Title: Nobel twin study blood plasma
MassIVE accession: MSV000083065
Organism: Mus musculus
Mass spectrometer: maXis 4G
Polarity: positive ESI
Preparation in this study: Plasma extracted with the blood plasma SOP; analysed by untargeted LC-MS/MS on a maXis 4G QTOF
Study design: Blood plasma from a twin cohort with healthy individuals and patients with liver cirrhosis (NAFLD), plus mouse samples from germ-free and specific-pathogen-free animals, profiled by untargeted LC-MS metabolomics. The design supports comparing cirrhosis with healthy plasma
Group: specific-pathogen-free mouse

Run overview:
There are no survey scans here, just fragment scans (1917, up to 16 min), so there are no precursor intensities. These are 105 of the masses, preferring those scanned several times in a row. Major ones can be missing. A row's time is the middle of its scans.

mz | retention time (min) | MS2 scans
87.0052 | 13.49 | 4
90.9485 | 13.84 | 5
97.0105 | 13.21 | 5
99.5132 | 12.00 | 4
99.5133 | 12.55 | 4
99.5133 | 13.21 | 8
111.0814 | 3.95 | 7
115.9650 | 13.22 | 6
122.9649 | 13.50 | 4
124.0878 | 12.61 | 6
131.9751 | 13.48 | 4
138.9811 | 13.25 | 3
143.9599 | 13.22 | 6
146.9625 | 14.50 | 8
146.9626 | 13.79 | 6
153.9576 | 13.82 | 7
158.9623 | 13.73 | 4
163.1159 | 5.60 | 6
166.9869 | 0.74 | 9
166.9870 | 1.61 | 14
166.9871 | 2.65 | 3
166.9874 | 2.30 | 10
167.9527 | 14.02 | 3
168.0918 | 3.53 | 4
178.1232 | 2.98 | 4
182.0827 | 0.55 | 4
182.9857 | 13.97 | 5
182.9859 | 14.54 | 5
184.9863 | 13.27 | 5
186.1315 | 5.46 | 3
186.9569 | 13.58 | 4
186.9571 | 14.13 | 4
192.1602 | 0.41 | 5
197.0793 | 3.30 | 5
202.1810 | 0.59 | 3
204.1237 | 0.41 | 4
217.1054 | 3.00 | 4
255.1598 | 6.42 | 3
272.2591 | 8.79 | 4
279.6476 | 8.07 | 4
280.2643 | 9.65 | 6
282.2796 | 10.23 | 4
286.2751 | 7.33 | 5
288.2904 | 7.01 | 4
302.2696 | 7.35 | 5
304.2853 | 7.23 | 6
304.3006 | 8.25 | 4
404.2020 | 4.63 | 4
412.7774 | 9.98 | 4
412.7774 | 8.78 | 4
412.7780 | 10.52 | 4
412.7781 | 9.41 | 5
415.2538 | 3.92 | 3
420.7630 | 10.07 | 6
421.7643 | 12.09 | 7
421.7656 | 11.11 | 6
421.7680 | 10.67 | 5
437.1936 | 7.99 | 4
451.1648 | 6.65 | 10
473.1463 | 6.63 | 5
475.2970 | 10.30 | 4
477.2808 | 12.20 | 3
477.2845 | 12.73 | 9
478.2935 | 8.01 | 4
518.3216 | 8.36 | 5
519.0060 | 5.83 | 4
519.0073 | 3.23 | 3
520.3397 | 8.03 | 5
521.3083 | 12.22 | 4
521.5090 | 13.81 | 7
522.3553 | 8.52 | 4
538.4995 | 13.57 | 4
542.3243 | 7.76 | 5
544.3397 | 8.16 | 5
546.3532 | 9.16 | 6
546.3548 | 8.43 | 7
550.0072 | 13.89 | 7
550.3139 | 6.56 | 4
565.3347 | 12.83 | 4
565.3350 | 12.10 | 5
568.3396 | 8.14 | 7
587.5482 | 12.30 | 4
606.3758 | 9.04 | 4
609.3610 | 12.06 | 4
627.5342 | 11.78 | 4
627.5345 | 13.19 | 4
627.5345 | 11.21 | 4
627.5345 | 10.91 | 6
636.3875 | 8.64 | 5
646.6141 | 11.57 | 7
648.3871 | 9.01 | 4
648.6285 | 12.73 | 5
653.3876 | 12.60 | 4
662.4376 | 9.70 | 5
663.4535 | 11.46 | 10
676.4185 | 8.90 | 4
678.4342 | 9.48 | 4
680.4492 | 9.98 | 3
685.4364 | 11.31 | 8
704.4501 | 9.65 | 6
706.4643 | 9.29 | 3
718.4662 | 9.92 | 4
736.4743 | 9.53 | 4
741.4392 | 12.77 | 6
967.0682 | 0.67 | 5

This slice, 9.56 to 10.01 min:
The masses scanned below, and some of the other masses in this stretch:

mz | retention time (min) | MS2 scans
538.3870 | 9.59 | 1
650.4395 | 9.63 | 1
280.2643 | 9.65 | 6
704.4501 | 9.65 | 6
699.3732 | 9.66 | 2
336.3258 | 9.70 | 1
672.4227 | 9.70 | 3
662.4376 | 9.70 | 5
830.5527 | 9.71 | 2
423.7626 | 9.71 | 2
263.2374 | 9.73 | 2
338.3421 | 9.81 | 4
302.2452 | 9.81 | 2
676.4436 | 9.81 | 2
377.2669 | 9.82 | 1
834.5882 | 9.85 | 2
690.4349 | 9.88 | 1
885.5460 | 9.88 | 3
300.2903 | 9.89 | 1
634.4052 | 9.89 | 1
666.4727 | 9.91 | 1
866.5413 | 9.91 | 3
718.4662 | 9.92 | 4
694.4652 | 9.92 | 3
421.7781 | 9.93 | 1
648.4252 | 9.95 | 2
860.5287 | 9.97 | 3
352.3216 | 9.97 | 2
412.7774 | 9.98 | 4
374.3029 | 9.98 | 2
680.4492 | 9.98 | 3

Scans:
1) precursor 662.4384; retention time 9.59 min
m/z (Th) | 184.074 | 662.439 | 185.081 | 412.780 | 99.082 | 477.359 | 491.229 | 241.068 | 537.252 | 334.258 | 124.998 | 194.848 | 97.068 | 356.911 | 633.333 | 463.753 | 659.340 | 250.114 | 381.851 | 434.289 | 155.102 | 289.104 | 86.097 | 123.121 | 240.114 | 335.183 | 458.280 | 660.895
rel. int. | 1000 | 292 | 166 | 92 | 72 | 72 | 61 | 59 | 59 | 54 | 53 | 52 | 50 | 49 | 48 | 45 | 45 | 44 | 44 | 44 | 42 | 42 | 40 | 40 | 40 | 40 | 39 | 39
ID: Ion formula probably C34H65NO9P+. Class: Glycerophospholipids.
Annotated peaks:
  662.439 C34H65NO9P+ precursor
  477.359 C29H49O5+
  335.183 C26H23+
  185.081 C9H13O4+
  184.074 C5H15NO4P+
  86.097 C5H12N+

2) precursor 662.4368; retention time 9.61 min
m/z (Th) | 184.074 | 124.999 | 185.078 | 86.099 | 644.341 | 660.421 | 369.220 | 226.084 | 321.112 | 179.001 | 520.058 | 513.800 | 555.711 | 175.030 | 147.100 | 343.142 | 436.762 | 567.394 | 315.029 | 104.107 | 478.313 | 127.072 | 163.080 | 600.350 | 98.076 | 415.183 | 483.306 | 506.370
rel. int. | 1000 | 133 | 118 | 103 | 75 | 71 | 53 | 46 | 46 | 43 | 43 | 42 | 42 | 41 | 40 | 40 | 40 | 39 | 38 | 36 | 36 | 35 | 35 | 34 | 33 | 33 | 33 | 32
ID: A weak lead: PS O-28:2, C34H64NO9P, [M+H]+. A better scan would help confirm this.
Annotated peaks:
  369.220 C20H34O4P+
  226.084 C7H17NO5P+
  184.074 C5H15NO4P+

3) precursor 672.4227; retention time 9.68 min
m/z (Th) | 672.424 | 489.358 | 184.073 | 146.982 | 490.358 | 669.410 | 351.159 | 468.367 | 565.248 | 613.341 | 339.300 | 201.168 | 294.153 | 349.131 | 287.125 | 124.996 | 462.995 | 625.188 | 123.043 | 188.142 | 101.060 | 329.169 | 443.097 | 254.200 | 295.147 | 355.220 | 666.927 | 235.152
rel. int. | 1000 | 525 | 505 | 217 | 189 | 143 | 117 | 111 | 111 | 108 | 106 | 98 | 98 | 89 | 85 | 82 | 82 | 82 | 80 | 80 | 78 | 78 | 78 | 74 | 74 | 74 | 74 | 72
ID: Ion formula probably C33H64NNaO9P+.

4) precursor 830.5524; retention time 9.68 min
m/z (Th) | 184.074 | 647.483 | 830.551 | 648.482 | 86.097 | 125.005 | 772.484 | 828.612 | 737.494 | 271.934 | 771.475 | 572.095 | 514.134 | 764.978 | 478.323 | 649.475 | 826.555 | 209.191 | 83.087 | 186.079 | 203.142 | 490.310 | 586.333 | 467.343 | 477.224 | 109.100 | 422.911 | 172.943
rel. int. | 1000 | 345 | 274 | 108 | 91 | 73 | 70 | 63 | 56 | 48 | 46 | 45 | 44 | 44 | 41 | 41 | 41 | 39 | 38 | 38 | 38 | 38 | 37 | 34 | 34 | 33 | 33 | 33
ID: Ion formula probably C42H82NNaO11P+. This ion alone may not settle the call.
Annotated peaks:
  830.551 C42H82NNaO11P+ precursor
  648.482 C36H67NNaO7+
  86.097 C5H12N+

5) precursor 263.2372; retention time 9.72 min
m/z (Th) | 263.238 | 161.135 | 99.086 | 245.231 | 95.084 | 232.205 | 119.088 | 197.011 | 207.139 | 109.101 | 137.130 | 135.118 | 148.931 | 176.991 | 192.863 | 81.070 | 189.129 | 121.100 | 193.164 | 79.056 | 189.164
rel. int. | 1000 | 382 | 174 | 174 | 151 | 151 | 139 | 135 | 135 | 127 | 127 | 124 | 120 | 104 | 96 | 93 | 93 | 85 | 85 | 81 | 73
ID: Composition C18H31O+; not identified further. Some main peaks are unassigned, so the spectrum may be mixed.

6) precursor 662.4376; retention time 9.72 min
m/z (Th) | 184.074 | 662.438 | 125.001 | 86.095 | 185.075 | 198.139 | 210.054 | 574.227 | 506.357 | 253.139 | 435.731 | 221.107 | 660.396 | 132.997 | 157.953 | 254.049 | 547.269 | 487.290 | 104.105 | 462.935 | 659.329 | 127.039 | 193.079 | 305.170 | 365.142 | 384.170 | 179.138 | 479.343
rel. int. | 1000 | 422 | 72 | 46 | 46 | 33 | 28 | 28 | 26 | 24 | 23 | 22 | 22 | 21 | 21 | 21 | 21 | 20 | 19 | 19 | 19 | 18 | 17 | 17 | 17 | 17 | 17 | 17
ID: Ion formula probably C34H65NO9P+. A better scan would help confirm this.
Annotated peaks:
  662.438 C34H65NO9P+ precursor
  184.074 C5H15NO4P+
  125.001 C2H6O4P+

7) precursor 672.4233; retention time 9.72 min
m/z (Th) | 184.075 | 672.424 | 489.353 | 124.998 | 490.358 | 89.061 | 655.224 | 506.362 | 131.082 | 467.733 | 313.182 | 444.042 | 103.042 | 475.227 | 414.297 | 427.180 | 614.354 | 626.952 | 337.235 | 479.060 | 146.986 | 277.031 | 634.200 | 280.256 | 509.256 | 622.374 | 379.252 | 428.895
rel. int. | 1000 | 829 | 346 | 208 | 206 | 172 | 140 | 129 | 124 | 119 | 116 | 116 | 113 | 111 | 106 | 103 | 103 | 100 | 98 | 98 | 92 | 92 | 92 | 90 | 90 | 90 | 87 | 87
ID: Ion formula probably C35H63NO9P+.
Annotated peaks:
  672.424 C35H63NO9P+ precursor
  506.362 C26H53NO6P+
  490.358 C29H48NO5+
  489.353 C30H50O3P+
  379.252 C22H35O5+
  313.182 C20H25O3+
  184.075 C5H15NO4P+
  146.986 C4H4O4P+
  103.042 C7H5N+•

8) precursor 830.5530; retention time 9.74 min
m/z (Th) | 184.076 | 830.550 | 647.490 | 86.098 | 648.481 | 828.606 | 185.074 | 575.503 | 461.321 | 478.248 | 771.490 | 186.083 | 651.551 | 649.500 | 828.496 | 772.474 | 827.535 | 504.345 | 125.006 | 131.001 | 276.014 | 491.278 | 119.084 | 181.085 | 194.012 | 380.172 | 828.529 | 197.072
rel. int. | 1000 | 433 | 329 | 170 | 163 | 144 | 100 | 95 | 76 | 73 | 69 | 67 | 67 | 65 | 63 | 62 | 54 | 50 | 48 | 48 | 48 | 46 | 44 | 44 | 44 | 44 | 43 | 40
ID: C44H81NO11P+; most likely C44H80NO11P as [M+H]+. No structure assigned.

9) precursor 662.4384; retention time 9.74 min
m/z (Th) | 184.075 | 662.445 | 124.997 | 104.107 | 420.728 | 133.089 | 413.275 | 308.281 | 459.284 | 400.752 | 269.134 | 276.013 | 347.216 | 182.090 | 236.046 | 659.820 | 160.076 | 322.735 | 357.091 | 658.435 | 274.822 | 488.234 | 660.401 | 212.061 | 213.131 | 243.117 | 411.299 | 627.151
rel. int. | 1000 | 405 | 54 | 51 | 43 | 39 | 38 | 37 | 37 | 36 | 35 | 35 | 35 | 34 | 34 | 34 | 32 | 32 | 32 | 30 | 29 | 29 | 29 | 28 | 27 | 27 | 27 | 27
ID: Ion formula probably C34H65NO9P+. Class: Glycerophospholipids.
Annotated peaks:
  662.445 C34H65NO9P+ precursor
  184.075 C5H15NO4P+
  104.107 C5H14NO+

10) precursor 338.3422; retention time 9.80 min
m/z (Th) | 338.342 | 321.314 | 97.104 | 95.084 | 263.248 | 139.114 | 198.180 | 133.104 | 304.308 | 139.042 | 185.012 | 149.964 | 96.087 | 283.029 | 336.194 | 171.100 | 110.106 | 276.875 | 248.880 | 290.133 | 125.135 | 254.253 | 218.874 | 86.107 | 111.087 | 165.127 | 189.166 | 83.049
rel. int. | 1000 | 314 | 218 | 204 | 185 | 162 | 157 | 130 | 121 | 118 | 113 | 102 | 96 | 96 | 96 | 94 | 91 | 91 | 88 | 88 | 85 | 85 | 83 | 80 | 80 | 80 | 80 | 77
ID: Ion formula probably C22H44NO+.

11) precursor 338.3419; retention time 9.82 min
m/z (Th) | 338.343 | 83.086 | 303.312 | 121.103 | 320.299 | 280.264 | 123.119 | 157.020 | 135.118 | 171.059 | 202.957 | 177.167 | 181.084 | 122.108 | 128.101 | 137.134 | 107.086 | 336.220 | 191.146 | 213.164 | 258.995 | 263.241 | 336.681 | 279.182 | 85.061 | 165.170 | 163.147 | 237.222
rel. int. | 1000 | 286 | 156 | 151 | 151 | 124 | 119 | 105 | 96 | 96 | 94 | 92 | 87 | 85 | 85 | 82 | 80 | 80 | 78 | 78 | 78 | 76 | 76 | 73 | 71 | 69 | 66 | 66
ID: Ion formula probably C22H44NO+.

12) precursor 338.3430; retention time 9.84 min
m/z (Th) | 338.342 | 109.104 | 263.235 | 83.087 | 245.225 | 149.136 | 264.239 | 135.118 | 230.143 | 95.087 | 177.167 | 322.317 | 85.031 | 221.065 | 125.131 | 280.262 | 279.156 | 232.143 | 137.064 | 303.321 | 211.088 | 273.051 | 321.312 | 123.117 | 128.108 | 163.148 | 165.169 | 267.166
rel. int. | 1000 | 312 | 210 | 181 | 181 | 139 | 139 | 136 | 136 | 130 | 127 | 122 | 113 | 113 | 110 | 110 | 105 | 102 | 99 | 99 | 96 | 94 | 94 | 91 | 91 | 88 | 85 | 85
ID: Ion formula probably C22H44NO+. A better scan would help confirm this.

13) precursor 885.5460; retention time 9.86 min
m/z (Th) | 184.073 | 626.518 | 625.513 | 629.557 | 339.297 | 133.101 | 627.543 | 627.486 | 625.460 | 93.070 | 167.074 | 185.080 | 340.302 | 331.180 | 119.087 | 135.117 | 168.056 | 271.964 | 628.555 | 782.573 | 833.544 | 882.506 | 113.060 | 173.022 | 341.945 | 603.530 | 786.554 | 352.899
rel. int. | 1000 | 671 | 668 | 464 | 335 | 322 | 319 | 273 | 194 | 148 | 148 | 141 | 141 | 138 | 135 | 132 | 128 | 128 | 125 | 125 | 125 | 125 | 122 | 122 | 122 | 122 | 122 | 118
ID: Low-mass fragments fit 168.056 C10H6N3+, 135.117 C10H15+, 119.087 C9H11+, 113.060 C6H9O2+, 93.070 C7H9+.

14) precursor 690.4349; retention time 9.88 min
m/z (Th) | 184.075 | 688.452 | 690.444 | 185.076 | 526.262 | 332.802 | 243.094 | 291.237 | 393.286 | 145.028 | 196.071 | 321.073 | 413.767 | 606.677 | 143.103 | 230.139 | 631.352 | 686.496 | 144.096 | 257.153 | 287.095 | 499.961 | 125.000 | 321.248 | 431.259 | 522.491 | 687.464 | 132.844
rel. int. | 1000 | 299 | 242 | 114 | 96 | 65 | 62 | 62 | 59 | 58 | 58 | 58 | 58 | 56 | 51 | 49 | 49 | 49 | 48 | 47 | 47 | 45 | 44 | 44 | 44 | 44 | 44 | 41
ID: A weak lead: PS 29:2, C35H64NO10P, [M+H]+.
Annotated peaks:
  690.444 C35H65NO10P+ precursor
  522.491 C33H64NO3+
  431.259 C22H40O6P+
  393.286 C20H41O7+
  257.153 C10H26O5P+
  230.139 C11H20NO4+
  184.075 C5H15NO4P+
  145.028 C9H5O2+
  125.000 C2H6O4P+

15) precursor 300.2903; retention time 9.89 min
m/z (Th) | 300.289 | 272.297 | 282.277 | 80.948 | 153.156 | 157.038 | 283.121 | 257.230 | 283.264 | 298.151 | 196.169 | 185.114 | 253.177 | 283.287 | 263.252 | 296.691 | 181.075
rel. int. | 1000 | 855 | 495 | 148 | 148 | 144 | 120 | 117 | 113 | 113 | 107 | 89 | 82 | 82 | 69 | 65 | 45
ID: Mass differences fit NH3 to 283.264, CO to 272.297.

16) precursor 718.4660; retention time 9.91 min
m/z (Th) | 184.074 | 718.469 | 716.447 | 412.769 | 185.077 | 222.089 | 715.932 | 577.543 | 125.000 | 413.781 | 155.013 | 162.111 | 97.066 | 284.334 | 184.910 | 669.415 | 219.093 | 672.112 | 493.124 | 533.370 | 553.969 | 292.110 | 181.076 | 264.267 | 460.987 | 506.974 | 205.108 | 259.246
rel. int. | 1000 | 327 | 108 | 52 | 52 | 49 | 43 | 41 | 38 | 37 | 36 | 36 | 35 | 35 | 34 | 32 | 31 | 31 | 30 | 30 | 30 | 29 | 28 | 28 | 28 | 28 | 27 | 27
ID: A weak lead: PS 31:2, C37H68NO10P, [M+H]+.
Annotated peaks:
  718.469 C37H69NO10P+ precursor
  184.074 C5H15NO4P+

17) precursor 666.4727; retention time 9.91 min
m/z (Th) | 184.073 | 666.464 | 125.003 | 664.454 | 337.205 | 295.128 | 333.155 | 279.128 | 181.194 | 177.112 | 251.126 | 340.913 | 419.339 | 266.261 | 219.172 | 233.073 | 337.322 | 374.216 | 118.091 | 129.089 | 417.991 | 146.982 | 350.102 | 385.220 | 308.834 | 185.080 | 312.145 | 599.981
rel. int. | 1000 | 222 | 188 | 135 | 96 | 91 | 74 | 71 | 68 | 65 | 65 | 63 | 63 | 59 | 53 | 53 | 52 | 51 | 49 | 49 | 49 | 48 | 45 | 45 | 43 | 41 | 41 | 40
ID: Ion formula probably C34H69NO9P+.
Annotated peaks:
  419.339 C23H47O6+
  312.145 C15H22NO6+
  184.073 C5H15NO4P+

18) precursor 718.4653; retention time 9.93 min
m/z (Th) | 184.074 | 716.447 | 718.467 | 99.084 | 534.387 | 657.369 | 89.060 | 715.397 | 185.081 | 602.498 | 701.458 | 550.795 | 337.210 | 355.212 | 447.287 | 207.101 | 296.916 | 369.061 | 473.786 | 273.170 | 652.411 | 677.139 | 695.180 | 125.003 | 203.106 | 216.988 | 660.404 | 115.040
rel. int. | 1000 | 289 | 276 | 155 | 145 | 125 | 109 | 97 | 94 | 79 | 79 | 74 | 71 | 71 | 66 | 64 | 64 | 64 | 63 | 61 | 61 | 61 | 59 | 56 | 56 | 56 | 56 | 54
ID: A weak lead: PS 31:2, C37H68NO10P, [M+H]+.
Annotated peaks:
  718.467 C37H69NO10P+ precursor
  534.387 C32H55O4P+•
  355.212 C19H31O6+
  273.170 C14H25O5+
  184.074 C5H15NO4P+
  115.040 C5H7O3+

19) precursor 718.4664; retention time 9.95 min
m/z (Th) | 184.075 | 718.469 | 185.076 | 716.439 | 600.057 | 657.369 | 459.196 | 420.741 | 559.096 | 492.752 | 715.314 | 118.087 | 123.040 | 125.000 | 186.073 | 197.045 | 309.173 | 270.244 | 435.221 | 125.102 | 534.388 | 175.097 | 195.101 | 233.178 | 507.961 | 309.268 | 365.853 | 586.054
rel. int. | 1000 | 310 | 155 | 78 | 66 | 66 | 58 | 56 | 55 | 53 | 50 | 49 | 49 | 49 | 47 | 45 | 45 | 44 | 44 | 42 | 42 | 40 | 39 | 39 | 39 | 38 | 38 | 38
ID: A weak lead: PS 31:2, C37H68NO10P, [M+H]+.
Annotated peaks:
  718.469 C37H69NO10P+ precursor
  309.173 C17H25O5+
  270.244 C16H32NO2+
  197.045 C9H9O5+
  184.075 C5H15NO4P+
  175.097 C8H15O4+
  125.000 C2H6O4P+
  118.087 C5H12NO2+

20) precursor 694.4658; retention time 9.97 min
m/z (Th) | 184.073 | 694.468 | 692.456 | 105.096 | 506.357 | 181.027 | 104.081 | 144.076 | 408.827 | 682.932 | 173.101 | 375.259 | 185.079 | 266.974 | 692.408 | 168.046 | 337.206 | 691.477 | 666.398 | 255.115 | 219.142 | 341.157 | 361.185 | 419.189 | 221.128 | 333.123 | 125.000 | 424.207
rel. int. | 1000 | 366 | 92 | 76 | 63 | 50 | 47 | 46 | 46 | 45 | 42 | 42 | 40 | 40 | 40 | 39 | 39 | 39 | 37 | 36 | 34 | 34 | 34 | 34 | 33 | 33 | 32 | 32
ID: Ion formula probably C35H69NO10P+.
Structure candidates for C35H69NO10P [M]+, most likely first:
  0.14 CCCCCCCCCCCC(=O)OC1C(COP(=O)(O)OCC[N+](C)(C)C)OC(OC)C1OC(=O)CCCCCCCCCCC
  0.86 something else
Annotated peaks:
  694.468 C35H69NO10P+ precursor
  184.073 C5H15NO4P+
  181.027 C5H10O5P+

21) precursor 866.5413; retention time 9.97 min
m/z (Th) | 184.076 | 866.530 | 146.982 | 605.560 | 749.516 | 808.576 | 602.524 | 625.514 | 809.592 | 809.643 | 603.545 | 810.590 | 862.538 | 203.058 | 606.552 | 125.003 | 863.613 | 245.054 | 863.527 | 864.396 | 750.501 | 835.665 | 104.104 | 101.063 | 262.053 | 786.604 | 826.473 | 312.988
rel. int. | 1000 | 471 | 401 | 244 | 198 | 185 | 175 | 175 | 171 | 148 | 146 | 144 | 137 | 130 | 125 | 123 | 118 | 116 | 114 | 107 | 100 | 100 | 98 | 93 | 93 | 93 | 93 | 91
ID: Unknown.

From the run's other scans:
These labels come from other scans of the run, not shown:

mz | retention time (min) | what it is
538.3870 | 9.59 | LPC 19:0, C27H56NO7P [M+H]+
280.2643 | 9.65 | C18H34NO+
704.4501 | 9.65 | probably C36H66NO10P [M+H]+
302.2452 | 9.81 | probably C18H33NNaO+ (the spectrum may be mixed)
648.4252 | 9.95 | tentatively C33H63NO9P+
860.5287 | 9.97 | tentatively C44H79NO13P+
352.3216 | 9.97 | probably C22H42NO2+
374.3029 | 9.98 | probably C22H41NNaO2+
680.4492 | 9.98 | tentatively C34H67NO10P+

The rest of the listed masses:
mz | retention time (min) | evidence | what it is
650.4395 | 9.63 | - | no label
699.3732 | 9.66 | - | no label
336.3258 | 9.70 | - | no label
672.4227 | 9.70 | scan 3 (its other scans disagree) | tentatively C33H64NNaO9P+
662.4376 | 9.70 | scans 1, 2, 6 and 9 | tentatively PS O-28:2, C34H64NO9P [M+H]+
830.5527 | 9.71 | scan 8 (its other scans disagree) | probably C44H80NO11P [M+H]+
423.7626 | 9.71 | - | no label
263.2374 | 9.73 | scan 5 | probably C18H31O+ (the spectrum may be mixed)
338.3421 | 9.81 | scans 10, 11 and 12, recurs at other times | tentatively C22H44NO+ (perhaps background, or a peak's tail)
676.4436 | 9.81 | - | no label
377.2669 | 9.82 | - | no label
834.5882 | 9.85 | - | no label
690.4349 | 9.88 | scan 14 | tentatively PS 29:2, C35H64NO10P [M+H]+
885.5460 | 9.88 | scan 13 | no label
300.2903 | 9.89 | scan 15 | no label
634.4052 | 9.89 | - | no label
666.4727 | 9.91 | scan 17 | tentatively C34H69NO9P+
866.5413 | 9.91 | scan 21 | no label
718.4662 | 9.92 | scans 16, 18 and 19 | tentatively PS 31:2, C37H68NO10P [M+H]+
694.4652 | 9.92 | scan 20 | tentatively C35H69NO10P+
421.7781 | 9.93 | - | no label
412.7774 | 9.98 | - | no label